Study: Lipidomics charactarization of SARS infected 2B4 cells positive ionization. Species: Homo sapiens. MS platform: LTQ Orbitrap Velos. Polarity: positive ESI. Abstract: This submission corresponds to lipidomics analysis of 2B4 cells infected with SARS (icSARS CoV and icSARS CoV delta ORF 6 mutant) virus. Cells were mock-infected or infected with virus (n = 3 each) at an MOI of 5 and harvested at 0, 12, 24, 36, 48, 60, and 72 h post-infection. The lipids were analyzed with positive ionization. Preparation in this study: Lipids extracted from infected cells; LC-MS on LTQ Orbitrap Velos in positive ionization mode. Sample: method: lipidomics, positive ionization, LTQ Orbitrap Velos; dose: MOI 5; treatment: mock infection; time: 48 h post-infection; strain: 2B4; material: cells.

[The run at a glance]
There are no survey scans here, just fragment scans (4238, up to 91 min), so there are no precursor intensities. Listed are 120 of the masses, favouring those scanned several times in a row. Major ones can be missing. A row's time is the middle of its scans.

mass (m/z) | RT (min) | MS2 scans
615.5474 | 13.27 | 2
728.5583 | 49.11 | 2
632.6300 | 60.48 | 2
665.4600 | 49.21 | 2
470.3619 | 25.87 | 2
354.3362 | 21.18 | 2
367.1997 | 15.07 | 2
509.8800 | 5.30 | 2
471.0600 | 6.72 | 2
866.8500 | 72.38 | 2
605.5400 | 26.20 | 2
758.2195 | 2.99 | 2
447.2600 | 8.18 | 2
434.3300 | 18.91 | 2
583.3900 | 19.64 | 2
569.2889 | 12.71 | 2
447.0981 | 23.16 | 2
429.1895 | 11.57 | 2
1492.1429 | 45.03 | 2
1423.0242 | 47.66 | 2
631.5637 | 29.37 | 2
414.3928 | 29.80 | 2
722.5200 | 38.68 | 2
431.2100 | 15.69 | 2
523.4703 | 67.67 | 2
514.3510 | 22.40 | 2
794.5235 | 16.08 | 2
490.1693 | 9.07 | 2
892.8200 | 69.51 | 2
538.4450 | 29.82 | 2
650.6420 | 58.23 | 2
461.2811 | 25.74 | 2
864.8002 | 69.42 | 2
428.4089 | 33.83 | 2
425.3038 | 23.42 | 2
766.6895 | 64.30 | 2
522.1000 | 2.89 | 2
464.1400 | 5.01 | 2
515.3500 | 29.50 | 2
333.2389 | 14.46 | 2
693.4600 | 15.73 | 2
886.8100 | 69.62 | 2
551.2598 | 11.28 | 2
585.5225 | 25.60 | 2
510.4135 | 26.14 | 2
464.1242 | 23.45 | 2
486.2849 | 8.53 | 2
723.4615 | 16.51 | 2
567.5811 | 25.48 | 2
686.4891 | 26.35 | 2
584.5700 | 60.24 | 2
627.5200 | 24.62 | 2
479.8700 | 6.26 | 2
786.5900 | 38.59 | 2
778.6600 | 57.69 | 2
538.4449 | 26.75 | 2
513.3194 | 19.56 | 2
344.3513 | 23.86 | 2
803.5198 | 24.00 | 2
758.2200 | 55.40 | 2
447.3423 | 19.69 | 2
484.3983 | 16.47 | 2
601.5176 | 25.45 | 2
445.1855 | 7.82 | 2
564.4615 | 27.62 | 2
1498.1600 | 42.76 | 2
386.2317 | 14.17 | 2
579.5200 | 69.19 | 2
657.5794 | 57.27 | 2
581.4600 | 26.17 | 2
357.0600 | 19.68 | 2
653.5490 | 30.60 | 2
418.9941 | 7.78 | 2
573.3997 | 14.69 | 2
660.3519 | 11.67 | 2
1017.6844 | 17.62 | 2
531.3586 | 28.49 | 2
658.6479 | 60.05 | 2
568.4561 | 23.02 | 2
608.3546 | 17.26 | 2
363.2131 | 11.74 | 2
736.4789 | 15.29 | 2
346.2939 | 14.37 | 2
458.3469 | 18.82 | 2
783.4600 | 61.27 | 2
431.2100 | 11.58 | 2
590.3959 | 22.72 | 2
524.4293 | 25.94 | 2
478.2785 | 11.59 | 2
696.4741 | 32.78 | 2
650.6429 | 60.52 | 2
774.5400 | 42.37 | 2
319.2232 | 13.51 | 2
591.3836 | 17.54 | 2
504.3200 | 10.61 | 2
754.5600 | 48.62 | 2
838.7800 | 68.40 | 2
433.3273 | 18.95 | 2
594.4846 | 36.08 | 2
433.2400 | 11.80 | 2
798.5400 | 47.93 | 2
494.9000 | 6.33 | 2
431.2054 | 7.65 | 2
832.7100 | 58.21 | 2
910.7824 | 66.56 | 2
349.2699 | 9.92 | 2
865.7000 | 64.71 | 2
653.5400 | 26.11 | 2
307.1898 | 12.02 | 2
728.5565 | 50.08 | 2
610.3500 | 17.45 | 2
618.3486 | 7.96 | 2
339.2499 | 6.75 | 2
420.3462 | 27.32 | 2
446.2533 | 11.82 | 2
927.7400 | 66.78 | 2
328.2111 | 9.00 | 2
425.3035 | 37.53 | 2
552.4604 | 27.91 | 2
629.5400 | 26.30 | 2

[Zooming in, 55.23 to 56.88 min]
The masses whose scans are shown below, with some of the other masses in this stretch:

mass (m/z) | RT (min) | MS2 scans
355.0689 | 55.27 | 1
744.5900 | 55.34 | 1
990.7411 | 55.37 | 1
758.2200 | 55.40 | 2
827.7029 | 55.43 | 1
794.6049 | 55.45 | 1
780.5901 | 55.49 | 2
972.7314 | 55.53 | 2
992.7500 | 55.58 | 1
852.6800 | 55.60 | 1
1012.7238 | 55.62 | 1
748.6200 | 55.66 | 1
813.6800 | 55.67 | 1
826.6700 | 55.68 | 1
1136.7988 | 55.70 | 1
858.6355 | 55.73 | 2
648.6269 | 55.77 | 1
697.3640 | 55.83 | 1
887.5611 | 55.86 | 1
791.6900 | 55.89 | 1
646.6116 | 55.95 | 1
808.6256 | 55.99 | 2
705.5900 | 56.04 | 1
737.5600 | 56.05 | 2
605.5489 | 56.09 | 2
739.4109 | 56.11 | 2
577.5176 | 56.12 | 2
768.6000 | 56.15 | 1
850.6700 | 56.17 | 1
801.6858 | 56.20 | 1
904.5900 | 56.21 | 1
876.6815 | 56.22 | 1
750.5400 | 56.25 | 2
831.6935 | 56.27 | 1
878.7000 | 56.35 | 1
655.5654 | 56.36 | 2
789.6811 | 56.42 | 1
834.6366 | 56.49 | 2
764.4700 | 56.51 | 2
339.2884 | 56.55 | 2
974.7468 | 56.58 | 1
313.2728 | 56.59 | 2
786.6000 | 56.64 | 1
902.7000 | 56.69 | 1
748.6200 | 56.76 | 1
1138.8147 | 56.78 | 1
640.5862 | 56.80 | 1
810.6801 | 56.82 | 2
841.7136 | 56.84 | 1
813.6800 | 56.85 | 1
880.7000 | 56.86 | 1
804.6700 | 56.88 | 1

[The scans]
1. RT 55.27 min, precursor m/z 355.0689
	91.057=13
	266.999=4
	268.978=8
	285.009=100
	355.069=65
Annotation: Reads as siloxane background ion.

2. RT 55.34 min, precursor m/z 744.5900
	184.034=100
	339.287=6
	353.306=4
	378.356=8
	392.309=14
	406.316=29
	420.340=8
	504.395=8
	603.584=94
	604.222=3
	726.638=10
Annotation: Ion formula probably C42H83NO7P+. This scan alone may not settle the call.

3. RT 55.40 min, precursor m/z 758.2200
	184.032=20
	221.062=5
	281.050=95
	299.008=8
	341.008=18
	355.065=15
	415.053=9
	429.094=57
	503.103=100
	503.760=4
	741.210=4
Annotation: Reads as siloxane background ion. This scan alone may not settle the call.

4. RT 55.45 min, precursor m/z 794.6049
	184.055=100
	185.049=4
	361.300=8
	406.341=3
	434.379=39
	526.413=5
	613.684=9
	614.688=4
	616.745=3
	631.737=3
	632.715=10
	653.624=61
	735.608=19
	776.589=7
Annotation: Ion formula probably C46H85NO7P+. This scan alone may not settle the call.

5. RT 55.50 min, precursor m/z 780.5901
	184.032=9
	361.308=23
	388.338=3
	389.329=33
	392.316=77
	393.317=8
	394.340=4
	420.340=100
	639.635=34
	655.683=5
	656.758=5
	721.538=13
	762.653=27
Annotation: Ion formula probably C45H83NO7P+. This scan alone may not settle the call.

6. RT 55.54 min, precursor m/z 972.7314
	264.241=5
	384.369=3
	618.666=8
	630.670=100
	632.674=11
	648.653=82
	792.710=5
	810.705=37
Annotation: Composition C54H102NO13+; not identified further. This scan alone may not settle the call.

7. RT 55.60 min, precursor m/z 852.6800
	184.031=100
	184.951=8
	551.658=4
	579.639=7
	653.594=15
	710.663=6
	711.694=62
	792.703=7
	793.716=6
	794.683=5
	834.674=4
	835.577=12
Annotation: Ion formula probably C50H95NO7P+. This scan alone may not settle the call.

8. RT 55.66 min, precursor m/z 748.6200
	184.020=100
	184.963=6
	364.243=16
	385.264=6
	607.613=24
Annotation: Ion formula probably C42H87NO7P+. This scan alone may not settle the call. Much of the strong signal is not assigned to this ion.

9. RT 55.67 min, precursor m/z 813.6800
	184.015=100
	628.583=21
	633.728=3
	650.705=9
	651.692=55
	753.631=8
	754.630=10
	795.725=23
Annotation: Ion formula probably C47H94N2O6P+. This scan alone may not settle the call.
Peak assignments: 184.015 = C7H7NO3P+

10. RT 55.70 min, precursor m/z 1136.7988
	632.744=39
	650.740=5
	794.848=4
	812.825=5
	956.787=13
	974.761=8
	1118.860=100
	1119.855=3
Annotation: Ion formula probably C60H114NO18+. This scan alone may not settle the call. Much of the strong signal is not assigned to this ion.

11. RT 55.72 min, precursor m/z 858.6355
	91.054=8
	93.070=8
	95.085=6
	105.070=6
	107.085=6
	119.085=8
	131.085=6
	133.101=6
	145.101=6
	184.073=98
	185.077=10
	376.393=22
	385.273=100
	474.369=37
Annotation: Composition C51H89NO7P+; not identified further.
Peak assignments: 91.054 = C7H7+; 93.070 = C7H9+; 95.085 = C7H11+; 105.070 = C8H9+; 107.085 = C8H11+; 119.085 = C9H11+; 131.085 = C10H11+; 133.101 = C10H13+; 145.101 = C11H13+; 184.073 = C5H15NO4P+; 376.393 = C26H50N+; 385.273 = C25H37O3+; 474.369 = C26H53NO4P+

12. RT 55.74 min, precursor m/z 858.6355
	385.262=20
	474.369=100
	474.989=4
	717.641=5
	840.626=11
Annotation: Composition C51H89NO7P+; not identified further. Class: Glycerophospholipids. This scan alone may not settle the call.
Peak assignments: 474.369 = C26H53NO4P+; 840.626 = C51H87NO6P+ loss of H2O

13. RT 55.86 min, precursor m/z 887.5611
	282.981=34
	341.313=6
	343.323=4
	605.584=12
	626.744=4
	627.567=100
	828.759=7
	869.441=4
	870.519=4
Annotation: C45H85NaO13P+; most likely C45H85O13P as [M+Na]+. No structure assigned. Class: Glycerophospholipids. This scan alone may not settle the call.

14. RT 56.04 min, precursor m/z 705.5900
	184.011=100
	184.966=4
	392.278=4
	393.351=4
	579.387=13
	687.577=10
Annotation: Ion formula probably C39H82N2O6P+. This scan alone may not settle the call.

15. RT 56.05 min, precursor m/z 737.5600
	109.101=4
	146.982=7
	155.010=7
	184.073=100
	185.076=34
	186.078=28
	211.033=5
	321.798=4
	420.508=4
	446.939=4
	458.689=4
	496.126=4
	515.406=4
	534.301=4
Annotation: Likely the lipid SM 37:5;O2 (C42H77N2O6P, [M+H]+).
Peak assignments: 109.101 = C8H13+; 155.010 = C3H8O5P+; 184.073 = C5H15NO4P+

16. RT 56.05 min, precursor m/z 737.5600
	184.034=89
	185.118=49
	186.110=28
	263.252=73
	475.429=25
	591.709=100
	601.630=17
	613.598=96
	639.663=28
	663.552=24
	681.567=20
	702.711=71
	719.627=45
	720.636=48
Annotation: Ion formula probably C42H78N2O6P+. This scan alone may not settle the call. Much of the strong signal is not assigned to this ion.

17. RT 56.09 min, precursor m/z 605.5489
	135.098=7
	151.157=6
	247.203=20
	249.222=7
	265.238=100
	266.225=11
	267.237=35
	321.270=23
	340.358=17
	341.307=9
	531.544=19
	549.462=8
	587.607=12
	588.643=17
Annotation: Composition C39H73O4+; not identified further. This scan alone may not settle the call.

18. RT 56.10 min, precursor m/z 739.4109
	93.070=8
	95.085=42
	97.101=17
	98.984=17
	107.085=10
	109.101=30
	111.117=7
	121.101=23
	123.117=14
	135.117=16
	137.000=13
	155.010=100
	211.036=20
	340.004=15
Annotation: Small ions: 135.117 C10H15+, 123.117 C9H15+, 121.101 C9H13+, 111.117 C8H15+, 109.101 C8H13+, 107.085 C8H11+, 97.101 C7H13+, 95.085 C7H11+, 93.070 C7H9+.

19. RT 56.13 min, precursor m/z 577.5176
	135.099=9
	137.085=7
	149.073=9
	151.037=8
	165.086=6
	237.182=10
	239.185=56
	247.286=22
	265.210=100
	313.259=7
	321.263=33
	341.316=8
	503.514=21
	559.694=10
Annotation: Ion formula probably C37H69O4+. This scan alone may not settle the call. Much of the strong signal is not assigned to this ion.

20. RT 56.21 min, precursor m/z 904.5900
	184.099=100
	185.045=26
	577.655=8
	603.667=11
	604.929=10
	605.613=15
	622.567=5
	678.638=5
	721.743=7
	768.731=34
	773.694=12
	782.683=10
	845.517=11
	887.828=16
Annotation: Ion formula probably C47H87NO13P+. This scan alone may not settle the call. Much of the strong signal is not assigned to this ion.

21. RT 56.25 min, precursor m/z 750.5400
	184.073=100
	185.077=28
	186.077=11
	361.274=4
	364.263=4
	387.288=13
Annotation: Ion formula probably C43H77NO7P+.
Peak assignments: 184.073 = C5H15NO4P+; 387.288 = C25H39O3+

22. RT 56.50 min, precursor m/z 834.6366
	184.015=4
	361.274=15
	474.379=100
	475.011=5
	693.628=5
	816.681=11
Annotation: Composition C49H89NO7P+; not identified further. This scan alone may not settle the call.

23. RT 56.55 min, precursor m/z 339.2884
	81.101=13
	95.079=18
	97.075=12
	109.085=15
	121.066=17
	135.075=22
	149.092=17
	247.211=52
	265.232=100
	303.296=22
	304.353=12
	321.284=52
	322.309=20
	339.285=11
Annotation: Composition C21H39O3+; not identified further. This scan alone may not settle the call. Much of the strong signal is not assigned to this ion.

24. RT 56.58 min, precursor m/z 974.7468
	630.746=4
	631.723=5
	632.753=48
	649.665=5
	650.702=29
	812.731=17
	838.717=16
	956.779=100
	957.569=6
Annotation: Ion formula probably C54H104NO13+. This scan alone may not settle the call.

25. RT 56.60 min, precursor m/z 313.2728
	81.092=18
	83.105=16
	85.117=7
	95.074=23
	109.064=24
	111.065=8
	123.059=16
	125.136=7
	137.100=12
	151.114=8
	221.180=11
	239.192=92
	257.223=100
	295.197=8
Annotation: Ion formula probably C19H37O3+. This scan alone may not settle the call. Much of the strong signal is not assigned to this ion.

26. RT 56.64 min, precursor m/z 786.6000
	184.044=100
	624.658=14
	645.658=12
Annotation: Ion formula probably C44H85NO8P+. This scan alone may not settle the call.

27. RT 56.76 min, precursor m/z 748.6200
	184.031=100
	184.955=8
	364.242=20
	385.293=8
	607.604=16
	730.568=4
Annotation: Ion formula probably C42H87NO7P+.

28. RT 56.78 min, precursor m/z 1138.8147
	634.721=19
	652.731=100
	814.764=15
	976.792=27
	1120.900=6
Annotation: Ion formula probably C60H116NO18+. This scan alone may not settle the call.

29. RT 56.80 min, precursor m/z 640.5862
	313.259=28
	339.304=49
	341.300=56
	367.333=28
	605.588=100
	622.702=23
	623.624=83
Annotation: Ion formula probably C39H78NO5+. Much of the strong signal is not assigned to this ion.

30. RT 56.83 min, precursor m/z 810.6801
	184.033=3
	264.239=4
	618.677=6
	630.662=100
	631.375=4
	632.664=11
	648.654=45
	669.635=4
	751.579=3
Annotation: Ion formula probably C48H92NO8+. This scan alone may not settle the call.

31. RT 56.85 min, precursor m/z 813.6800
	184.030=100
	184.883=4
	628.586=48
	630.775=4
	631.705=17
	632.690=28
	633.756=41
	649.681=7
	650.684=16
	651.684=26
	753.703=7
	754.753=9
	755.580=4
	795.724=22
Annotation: Ion formula probably C47H94N2O6P+. This scan alone may not settle the call.

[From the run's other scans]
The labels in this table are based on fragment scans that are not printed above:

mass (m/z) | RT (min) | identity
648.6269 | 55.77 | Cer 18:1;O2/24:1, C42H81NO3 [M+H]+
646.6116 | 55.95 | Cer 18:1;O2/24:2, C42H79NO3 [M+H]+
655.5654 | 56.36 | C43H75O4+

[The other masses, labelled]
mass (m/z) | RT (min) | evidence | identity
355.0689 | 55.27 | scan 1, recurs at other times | probably a siloxane background ion (perhaps background, or a peak's tail)
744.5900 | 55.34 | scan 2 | tentatively C42H83NO7P+
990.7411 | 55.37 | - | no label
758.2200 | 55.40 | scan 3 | probably a siloxane background ion
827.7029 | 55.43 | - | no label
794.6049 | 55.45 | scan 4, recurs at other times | tentatively C46H85NO7P+ (perhaps background, or a peak's tail)
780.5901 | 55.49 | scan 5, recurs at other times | tentatively C45H83NO7P+ (perhaps background, or a peak's tail)
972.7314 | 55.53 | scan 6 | probably C54H102NO13+
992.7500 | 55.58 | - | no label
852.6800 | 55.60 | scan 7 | tentatively C50H95NO7P+
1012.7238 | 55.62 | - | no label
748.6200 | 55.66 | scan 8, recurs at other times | tentatively C42H87NO7P+ (the spectrum may be mixed) (perhaps background, or a peak's tail)
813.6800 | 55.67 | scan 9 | tentatively C47H94N2O6P+
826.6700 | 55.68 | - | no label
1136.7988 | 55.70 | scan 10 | tentatively C60H114NO18+ (the spectrum may be mixed)
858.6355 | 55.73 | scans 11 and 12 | C51H89NO7P+
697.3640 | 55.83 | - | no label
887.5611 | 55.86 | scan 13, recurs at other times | probably C45H85O13P [M+Na]+ (perhaps background, or a peak's tail)
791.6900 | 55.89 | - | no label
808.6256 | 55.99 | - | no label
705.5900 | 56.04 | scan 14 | tentatively C39H82N2O6P+
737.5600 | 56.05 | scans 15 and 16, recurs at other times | likely SM 37:5;O2, C42H77N2O6P [M+H]+ (perhaps background, or a peak's tail)
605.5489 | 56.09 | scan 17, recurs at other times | probably C39H73O4+ (perhaps background, or a peak's tail)
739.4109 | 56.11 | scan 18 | no label
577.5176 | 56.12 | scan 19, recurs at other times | tentatively C37H69O4+ (the spectrum may be mixed) (perhaps background, or a peak's tail)
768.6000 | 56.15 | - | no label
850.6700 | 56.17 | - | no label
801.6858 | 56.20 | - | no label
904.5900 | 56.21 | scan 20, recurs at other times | tentatively C47H87NO13P+ (the spectrum may be mixed) (perhaps background, or a peak's tail)
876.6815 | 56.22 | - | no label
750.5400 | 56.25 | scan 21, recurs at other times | tentatively C43H77NO7P+ (perhaps background, or a peak's tail)
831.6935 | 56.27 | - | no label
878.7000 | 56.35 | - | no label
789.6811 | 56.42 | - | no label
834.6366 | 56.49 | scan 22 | probably C49H89NO7P+
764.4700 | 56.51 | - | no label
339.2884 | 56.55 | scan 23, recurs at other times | probably C21H39O3+ (the spectrum may be mixed) (perhaps background, or a peak's tail)
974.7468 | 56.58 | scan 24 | tentatively C54H104NO13+
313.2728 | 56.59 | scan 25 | tentatively C19H37O3+ (the spectrum may be mixed)
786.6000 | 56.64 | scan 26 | tentatively C44H85NO8P+
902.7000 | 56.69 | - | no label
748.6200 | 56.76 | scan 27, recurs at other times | tentatively C42H87NO7P+ (perhaps background, or a peak's tail)
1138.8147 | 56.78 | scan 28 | tentatively C60H116NO18+
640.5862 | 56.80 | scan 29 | tentatively C39H78NO5+ (the spectrum may be mixed)
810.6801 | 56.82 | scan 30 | tentatively C48H92NO8+
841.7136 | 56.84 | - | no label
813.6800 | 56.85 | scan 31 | tentatively C47H94N2O6P+
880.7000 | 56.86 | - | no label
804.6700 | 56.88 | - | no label